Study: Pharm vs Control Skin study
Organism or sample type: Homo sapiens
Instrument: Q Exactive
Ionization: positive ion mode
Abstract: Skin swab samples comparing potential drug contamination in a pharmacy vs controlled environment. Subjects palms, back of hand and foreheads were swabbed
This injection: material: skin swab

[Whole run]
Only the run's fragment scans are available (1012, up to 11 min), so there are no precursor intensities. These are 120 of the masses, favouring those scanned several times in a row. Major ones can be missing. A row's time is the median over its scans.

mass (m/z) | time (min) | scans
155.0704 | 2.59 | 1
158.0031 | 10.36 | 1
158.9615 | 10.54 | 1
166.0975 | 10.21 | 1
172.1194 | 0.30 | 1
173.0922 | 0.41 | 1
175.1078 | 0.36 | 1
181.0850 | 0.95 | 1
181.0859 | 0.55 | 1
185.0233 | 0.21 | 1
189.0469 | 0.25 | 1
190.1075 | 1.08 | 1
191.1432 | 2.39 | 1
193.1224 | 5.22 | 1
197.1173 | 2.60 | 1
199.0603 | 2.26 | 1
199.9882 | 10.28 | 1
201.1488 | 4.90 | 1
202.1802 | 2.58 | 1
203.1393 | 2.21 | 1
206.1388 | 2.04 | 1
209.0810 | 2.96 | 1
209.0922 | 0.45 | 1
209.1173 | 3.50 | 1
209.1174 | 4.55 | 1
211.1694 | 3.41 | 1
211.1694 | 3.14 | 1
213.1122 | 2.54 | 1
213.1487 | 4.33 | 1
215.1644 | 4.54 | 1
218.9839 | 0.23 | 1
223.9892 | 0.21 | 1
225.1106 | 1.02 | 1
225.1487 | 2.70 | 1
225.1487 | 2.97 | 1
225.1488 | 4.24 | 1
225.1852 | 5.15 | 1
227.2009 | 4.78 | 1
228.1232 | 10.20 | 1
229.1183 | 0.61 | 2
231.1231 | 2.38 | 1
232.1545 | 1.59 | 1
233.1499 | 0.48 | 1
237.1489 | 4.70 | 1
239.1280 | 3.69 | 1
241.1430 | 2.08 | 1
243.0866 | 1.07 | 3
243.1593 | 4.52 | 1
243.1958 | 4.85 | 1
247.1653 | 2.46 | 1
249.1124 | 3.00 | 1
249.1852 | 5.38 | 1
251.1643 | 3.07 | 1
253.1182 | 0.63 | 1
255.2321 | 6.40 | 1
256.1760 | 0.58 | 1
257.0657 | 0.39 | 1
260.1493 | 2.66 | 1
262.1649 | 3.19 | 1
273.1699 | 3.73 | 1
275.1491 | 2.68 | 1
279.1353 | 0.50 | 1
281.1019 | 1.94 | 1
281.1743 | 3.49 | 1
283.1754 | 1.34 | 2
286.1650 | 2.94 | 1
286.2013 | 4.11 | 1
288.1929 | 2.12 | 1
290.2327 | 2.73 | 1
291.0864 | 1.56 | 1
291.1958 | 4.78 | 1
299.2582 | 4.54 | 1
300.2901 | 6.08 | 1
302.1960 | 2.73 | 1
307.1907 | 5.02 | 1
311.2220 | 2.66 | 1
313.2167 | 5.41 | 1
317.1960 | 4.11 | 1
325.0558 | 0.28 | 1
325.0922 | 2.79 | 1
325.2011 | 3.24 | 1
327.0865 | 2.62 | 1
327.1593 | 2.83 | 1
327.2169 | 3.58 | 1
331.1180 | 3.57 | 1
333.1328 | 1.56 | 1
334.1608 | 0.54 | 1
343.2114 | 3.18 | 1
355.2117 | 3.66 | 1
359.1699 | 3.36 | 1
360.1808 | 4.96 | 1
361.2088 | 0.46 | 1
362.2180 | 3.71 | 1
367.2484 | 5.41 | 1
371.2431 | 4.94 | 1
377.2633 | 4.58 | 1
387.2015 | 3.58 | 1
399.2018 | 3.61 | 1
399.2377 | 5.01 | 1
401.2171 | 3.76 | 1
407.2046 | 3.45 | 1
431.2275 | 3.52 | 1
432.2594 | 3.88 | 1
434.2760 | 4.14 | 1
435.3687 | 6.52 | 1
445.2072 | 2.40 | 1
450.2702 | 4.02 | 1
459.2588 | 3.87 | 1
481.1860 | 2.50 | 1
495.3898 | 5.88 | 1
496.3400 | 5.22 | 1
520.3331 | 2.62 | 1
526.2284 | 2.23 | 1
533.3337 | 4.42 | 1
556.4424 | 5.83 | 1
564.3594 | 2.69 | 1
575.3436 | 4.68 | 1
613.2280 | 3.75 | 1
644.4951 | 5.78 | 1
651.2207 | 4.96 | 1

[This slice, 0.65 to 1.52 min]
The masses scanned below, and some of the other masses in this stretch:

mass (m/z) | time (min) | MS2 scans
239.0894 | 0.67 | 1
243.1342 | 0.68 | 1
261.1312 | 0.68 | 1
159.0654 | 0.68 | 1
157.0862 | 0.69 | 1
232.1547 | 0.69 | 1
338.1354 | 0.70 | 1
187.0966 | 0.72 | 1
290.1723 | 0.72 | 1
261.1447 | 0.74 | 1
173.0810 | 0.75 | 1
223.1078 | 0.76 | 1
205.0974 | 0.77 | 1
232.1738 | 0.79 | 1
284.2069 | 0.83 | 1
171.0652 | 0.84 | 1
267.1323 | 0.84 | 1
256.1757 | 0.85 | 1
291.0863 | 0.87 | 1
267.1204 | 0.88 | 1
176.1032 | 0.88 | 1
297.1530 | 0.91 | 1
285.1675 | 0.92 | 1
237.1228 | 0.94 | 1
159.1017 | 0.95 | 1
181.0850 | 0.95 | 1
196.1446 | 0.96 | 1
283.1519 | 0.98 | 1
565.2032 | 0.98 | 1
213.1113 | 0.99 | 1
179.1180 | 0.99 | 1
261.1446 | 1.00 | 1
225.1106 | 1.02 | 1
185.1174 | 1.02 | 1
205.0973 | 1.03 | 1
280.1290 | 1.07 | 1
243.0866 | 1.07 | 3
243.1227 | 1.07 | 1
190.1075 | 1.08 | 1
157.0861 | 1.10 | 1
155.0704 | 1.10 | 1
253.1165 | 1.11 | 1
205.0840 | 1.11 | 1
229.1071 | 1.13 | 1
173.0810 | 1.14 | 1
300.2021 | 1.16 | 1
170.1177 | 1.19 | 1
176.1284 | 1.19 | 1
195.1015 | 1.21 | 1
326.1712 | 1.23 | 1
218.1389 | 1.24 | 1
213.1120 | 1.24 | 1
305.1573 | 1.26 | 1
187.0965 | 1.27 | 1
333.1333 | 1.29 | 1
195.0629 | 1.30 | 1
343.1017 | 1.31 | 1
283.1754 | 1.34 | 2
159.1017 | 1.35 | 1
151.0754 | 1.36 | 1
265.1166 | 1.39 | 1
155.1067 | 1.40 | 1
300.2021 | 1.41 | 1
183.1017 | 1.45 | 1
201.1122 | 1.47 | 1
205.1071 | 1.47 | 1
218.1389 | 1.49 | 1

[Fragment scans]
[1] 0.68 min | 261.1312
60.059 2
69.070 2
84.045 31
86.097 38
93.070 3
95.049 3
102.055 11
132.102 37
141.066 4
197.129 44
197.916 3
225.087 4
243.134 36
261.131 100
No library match. Formula: undetermined. Fragments with one fitting formula: 141.066 C6H9N2O2+, 132.102 C6H14NO2+, 102.055 C4H8NO2+, 86.097 C5H12N+, 84.045 C4H6NO+. Commonly read as 86.097 (leucine or isoleucine immonium), 84.045 (glutamate or glutamine fragment), though other structures fit.

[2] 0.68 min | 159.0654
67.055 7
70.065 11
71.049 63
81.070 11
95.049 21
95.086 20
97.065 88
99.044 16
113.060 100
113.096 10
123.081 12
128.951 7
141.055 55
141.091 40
Precursor ion composition C7H11O4+; no structure assigned.

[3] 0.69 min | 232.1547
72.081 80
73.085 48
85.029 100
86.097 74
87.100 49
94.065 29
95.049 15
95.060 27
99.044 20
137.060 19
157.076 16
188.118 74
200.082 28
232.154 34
Fragment formulas: 137.060 C8H9O2+, 99.044 C5H7O2+, 94.065 C6H8N+, 86.097 C5H12N+, 85.029 C4H5O2+, 72.081 C4H10N+. Best ion formula, uncertain: C11H22NO4+.
Ranked candidates for C11H22NO4 [M]+: CCOC(=O)CC(C[N+](C)(C)C)OC(C)=O (in silico), p=0.09; not listed, p=0.91

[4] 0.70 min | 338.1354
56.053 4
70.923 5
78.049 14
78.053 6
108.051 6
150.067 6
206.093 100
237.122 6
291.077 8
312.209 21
Best ion formula, uncertain: C15H20N3O6+. A better scan would help confirm this.

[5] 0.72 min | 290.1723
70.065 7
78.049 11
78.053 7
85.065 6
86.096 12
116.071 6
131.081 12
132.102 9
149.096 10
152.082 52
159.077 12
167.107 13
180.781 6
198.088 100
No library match. Formula: undetermined. Fragments with one fitting formula: 167.107 C10H15O2+, 159.077 C6H11N2O3+, 149.096 C10H13O+, 132.102 C6H14NO2+, 86.096 C5H12N+.

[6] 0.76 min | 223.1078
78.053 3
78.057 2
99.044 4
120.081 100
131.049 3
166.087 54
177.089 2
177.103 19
[M+H]+ of C11H14N2O3: Glycyl-phenylalanine, NCC(=O)NC(Cc1ccccc1)C(=O)O, or an isomer much like it.

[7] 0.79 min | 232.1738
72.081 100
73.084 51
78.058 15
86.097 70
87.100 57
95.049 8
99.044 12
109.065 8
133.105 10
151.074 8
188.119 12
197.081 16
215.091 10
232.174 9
[M+H]+ of C11H22N2O3; a weak lead is ValylIsoleucine, CCC(C)C(NC(=O)C(N)C(C)C)C(=O)O or something close to it. What was isolated is the M+1 isotope of that ion.

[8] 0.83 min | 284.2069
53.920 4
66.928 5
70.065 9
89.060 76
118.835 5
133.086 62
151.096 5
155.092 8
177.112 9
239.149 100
Assigned product ions: 239.149 C10H23O6+, 89.060 C4H9O2+. Tentatively 3,6,9,12,15-Pentaoxaheptadecan-1-ol, CCOCCOCCOCCOCCOCCO (C12H26O6, [M+NH4]+).
Ranked candidates for C12H26O6 [M+NH4]+: 3,6,9,12,15-Pentaoxaheptadecan-1-ol, CCOCCOCCOCCOCCOCCO, p=0.54; not listed, p=0.46

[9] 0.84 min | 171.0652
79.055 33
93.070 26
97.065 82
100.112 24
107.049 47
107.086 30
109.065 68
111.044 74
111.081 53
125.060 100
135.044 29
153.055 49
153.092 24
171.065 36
C8H11O4+; most likely C8H10O4 as [M+H]+. No structure assigned.
Ranked candidates for C8H10O4 [M+H]+: 3,4-dihydroxyphenylglycol, OCC(O)c1ccc(O)c(O)c1, p=0.07; 1,6-dihydroxy-2-methylcyclohexa-2,4-dienecarboxylic acid, CC1=CC=CC(O)C1(O)C(=O)O, p=0.03; not listed, p=0.90

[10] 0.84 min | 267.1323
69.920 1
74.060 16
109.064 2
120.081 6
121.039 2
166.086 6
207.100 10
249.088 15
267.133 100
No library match. Formula: undetermined. Fragments with one fitting formula: 166.086 C9H12NO2+, 120.081 C8H10N+, 74.060 C3H8NO+. Commonly read as 120.081 (phenylalanine immonium), though other structures fit.

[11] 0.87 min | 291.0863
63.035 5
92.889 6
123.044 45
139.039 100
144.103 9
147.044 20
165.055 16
Likely epicatechin, Oc1cc(O)c2c(c1)OC(c1ccc(O)c(O)c1)C(O)C2 (C15H14O6, [M+H]+).
Ranked candidates for C15H14O6 [M+H]+: epicatechin, Oc1cc(O)c2c(c1)OC(c1ccc(O)c(O)c1)C(O)C2, p=0.82; not listed, p=0.18

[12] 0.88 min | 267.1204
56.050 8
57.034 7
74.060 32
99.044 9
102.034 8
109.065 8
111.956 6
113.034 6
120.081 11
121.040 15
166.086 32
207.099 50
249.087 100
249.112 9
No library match. Formula: undetermined. Precursor loses C2H4O2 to 207.099. Fragments with one fitting formula: 120.081 C8H10N+, 109.065 C7H9O+, 102.034 C7H4N+, 99.044 C5H7O2+, 74.060 C3H8NO+.

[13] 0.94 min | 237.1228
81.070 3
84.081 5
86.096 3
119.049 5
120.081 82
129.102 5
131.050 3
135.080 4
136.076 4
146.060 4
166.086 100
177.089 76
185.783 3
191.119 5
Fragments: 191.119 C11H15N2O+, 166.086 C9H12NO2+, 120.081 C8H10N+, 84.081 C5H10N+. Composition C12H17N2O3+; not identified further.

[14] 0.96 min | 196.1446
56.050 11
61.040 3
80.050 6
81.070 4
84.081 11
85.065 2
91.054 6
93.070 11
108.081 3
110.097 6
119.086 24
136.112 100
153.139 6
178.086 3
Peaks explained: 136.112 C9H14N+, 119.086 C9H11+, 93.070 C7H9+, 84.081 C5H10N+. Composition C10H18N3O+; not identified further.

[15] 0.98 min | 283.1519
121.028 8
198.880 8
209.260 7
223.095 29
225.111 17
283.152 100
Best ion formula, uncertain: C13H24NaO5+. A better scan would help confirm this.

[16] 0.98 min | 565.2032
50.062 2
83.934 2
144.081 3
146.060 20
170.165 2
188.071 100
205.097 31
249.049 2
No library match. Formula candidates: C26H33N2O12+ 0.59.

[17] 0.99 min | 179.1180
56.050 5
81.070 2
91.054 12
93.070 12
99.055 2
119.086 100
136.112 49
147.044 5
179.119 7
Composition C10H15N2O+; not identified further.

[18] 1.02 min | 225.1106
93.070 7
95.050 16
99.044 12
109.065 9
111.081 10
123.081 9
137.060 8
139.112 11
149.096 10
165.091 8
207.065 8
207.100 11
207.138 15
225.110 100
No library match. Formula: undetermined. Precursor loses H2O to 207.100. Fragments with one fitting formula: 149.096 C10H13O+, 139.112 C9H15O+, 111.081 C7H11O+, 99.044 C5H7O2+, 95.050 C6H7O+.

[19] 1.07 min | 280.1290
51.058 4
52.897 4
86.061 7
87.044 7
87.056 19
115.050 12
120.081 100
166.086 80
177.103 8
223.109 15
Assigned product ions: 166.086 C9H12NO2+, 120.081 C8H10N+. [M+H]+ of C13H17N3O4; probably Gly-Gly-Phe, NCC(=O)NCC(=O)NC(Cc1ccccc1)C(=O)O or a near isomer. Class: Carboxylic acids and derivatives.

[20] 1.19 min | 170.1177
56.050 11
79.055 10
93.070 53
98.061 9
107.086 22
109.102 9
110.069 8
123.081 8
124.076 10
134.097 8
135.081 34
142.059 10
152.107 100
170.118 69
Level 3: related to the [M+H]+ ion of a known compound, NCC1(CC(=O)O)CC2CCC2C1, with -CH2 (-14.0157 Da). So [M+H]+ of C9H15NO2. Treat the relationship as a lead only.

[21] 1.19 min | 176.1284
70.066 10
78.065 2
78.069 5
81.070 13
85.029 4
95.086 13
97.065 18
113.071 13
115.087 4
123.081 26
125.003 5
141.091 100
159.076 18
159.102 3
C8H18NO3+; most likely C8H14O3 as [M+NH4]+. No structure assigned.

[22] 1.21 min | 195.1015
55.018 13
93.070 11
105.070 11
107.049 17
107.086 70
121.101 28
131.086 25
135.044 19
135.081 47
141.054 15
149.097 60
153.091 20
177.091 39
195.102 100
Composition C11H15O3+; not identified further.

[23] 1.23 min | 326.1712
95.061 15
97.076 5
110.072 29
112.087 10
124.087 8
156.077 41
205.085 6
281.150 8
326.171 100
C15H24N3O5+; most likely C15H23N3O5 as [M+H]+. No structure assigned. Class: Carboxylic acids and derivatives.
Ranked candidates for C15H23N3O5 [M+H]+: O=C(O)CCCCCCCC(=O)NC(Cc1cnc[nH]1)C(=O)O (in silico), p=0.18; not listed, p=0.82

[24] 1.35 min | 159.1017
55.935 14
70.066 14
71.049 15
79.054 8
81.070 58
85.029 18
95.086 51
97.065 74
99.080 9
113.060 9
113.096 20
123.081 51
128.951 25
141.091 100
Fragments: 141.091 C8H13O2+, 97.065 C6H9O+. Ion C8H15O3+; neutral C8H14O3, RDBE 2; structure open.

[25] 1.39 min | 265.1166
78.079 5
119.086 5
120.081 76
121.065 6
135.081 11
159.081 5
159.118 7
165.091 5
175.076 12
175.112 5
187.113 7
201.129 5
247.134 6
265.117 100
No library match. Formula: undetermined. Fragments with one fitting formula: 165.091 C10H13O2+, 135.081 C9H11O+, 121.065 C8H9O+, 120.081 C8H10N+, 119.086 C9H11+. Commonly read as 120.081 (phenylalanine immonium), though other structures fit.

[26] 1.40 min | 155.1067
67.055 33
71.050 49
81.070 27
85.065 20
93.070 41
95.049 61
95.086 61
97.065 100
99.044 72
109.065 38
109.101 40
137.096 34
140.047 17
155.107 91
Composition C9H15O2+; not identified further.

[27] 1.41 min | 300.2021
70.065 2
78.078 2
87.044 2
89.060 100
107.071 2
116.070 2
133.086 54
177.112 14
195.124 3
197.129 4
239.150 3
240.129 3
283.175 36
Hexaethylene glycol, OCCOCCOCCOCCOCCOCCO; C12H26O7, [M+NH4]+. No standard was run.
Ranked candidates for C12H26O7 [M+NH4]+: Hexaethylene glycol, OCCOCCOCCOCCOCCOCCO, p=0.94; not listed, p=0.06

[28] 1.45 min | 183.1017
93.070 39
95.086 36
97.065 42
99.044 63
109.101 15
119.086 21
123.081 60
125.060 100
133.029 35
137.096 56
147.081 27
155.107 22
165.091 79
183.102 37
Fragments: 165.091 C10H13O2+, 137.096 C9H13O+, 125.060 C7H9O2+, 123.081 C8H11O+, 99.044 C5H7O2+, 97.065 C6H9O+. Composition C10H15O3+; not identified further.

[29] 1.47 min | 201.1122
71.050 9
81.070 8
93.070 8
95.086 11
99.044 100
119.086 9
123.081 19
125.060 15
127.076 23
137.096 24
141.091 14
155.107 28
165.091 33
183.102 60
Assigned ions: 183.102 C10H15O3+, 99.044 C5H7O2+. C10H17O4+; most likely C10H16O4 as [M+H]+. No structure assigned.
Ranked candidates for C10H16O4 [M+H]+: 6,9-dioxo-decanoic acid, CC(=O)CCC(=O)CCCCC(=O)O, p=0.31; not listed, p=0.69

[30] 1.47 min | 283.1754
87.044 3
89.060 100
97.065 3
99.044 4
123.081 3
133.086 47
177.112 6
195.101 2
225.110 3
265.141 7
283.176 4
Elutes with scan 27, and together they fit one molecule, C12H26O7, as [M+NH4]+ there and [M+H]+ here. Likely Hexaethylene glycol, OCCOCCOCCOCCOCCOCCO (C12H26O7, [M+H]+). Class: Organooxygen compounds.
Ranked candidates for C12H26O7 [M+H]+: Hexaethylene glycol, OCCOCCOCCOCCOCCOCCO, p=0.82; not listed, p=0.18

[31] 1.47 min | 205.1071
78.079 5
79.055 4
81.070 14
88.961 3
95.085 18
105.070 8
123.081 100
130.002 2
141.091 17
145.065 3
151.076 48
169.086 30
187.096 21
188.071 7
Fragment formulas: 187.096 C9H15O4+, 169.086 C9H13O3+, 151.076 C9H11O2+, 141.091 C8H13O2+, 123.081 C8H11O+, 95.085 C7H11+. C9H17O5+; most likely C9H16O5 as [M+H]+. No structure assigned.

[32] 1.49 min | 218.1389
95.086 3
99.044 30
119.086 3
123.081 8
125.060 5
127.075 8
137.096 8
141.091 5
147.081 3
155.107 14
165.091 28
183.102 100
Appears at about the same time as scan 29, and together they fit one molecule, C10H16O4, as [M+H]+ there and [M+NH4]+ here. So this ion is probably C10H20NO4+.
Ranked candidates for C10H16O4 [M+NH4]+: 6,9-dioxo-decanoic acid, CC(=O)CCC(=O)CCCCC(=O)O, p=0.22; not listed, p=0.78

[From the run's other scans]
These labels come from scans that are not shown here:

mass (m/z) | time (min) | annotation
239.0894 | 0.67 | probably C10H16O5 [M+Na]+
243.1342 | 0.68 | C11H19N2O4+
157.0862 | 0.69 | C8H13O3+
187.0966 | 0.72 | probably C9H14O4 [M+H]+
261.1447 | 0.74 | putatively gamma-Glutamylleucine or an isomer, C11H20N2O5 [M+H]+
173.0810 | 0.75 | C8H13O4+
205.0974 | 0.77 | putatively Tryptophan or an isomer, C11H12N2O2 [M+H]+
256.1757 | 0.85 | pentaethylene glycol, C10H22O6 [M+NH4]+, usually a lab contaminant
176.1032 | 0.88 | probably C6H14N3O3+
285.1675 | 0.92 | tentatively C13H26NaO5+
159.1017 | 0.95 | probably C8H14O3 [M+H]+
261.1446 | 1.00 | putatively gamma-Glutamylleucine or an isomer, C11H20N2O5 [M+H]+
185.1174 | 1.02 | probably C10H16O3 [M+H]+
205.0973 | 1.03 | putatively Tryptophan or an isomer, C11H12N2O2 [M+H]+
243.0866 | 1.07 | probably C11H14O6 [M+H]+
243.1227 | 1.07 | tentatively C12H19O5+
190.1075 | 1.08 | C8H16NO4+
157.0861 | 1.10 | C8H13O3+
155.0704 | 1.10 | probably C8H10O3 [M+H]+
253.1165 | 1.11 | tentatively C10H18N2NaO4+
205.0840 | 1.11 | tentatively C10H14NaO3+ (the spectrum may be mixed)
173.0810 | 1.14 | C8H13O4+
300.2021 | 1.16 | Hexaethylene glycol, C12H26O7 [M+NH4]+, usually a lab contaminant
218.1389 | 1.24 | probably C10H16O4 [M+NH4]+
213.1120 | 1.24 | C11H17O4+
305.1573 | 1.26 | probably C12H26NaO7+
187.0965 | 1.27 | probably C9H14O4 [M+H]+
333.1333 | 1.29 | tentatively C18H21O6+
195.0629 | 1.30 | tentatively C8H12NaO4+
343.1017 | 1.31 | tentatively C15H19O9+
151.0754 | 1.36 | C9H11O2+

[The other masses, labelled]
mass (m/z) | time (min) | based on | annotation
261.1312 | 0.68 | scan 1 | unlabelled
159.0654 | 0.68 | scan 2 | C7H11O4+
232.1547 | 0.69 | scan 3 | tentatively C11H22NO4+
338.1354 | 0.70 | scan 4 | tentatively C15H20N3O6+
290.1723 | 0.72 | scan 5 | unlabelled
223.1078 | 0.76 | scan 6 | Glycyl-phenylalanine or an isomer, C11H14N2O3 [M+H]+
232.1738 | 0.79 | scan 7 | perhaps an isotope peak of C11H23N2O3+
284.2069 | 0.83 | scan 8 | tentatively 3,6,9,12,15-Pentaoxaheptadecan-1-ol, C12H26O6 [M+NH4]+, usually a lab contaminant
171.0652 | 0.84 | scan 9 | probably C8H10O4 [M+H]+
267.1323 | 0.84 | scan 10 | unlabelled
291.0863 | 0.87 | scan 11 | likely epicatechin, C15H14O6 [M+H]+
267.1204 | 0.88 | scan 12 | unlabelled
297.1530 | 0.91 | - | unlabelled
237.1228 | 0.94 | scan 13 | C12H17N2O3+
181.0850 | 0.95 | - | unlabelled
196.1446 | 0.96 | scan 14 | C10H18N3O+
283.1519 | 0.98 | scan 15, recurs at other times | tentatively C13H24NaO5+ (perhaps background, or a peak's tail)
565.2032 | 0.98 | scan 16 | unlabelled
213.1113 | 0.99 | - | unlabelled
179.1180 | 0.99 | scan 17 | C10H15N2O+
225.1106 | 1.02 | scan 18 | unlabelled
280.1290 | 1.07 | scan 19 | likely Gly-Gly-Phe or an isomer, C13H17N3O4 [M+H]+
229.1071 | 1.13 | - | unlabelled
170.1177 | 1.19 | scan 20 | probably C9H15NO2 [M+H]+
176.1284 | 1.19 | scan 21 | probably C8H14O3 [M+NH4]+
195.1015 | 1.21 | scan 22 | C11H15O3+
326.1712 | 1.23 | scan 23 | probably C15H23N3O5 [M+H]+
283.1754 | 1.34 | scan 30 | likely Hexaethylene glycol, C12H26O7 [M+H]+, usually a lab contaminant
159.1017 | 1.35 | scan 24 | C8H15O3+
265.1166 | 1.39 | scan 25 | unlabelled
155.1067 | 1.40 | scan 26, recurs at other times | C9H15O2+ (perhaps background, or a peak's tail)
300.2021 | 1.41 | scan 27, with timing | probably [M+NH4]+ of the molecule that gives 283.1754 (likely Hexaethylene glycol), usually a lab contaminant
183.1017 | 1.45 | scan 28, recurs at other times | C10H15O3+ (perhaps background, or a peak's tail)
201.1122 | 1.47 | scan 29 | probably C10H16O4 [M+H]+
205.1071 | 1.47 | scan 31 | probably C9H16O5 [M+H]+
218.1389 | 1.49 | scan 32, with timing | probably [M+NH4]+ of the molecule that gives 201.1122 (C10H16O4)

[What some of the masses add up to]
- At 1.34 min, 2 masses probably come from one molecule, likely Hexaethylene glycol (C12H26O7), usually a lab contaminant: 283.1754 [M+H]+ and 300.2021 [M+NH4]+.
- At 1.47 min, 2 masses probably come from one molecule, C10H16O4: 201.1122 [M+H]+ and 218.1389 [M+NH4]+.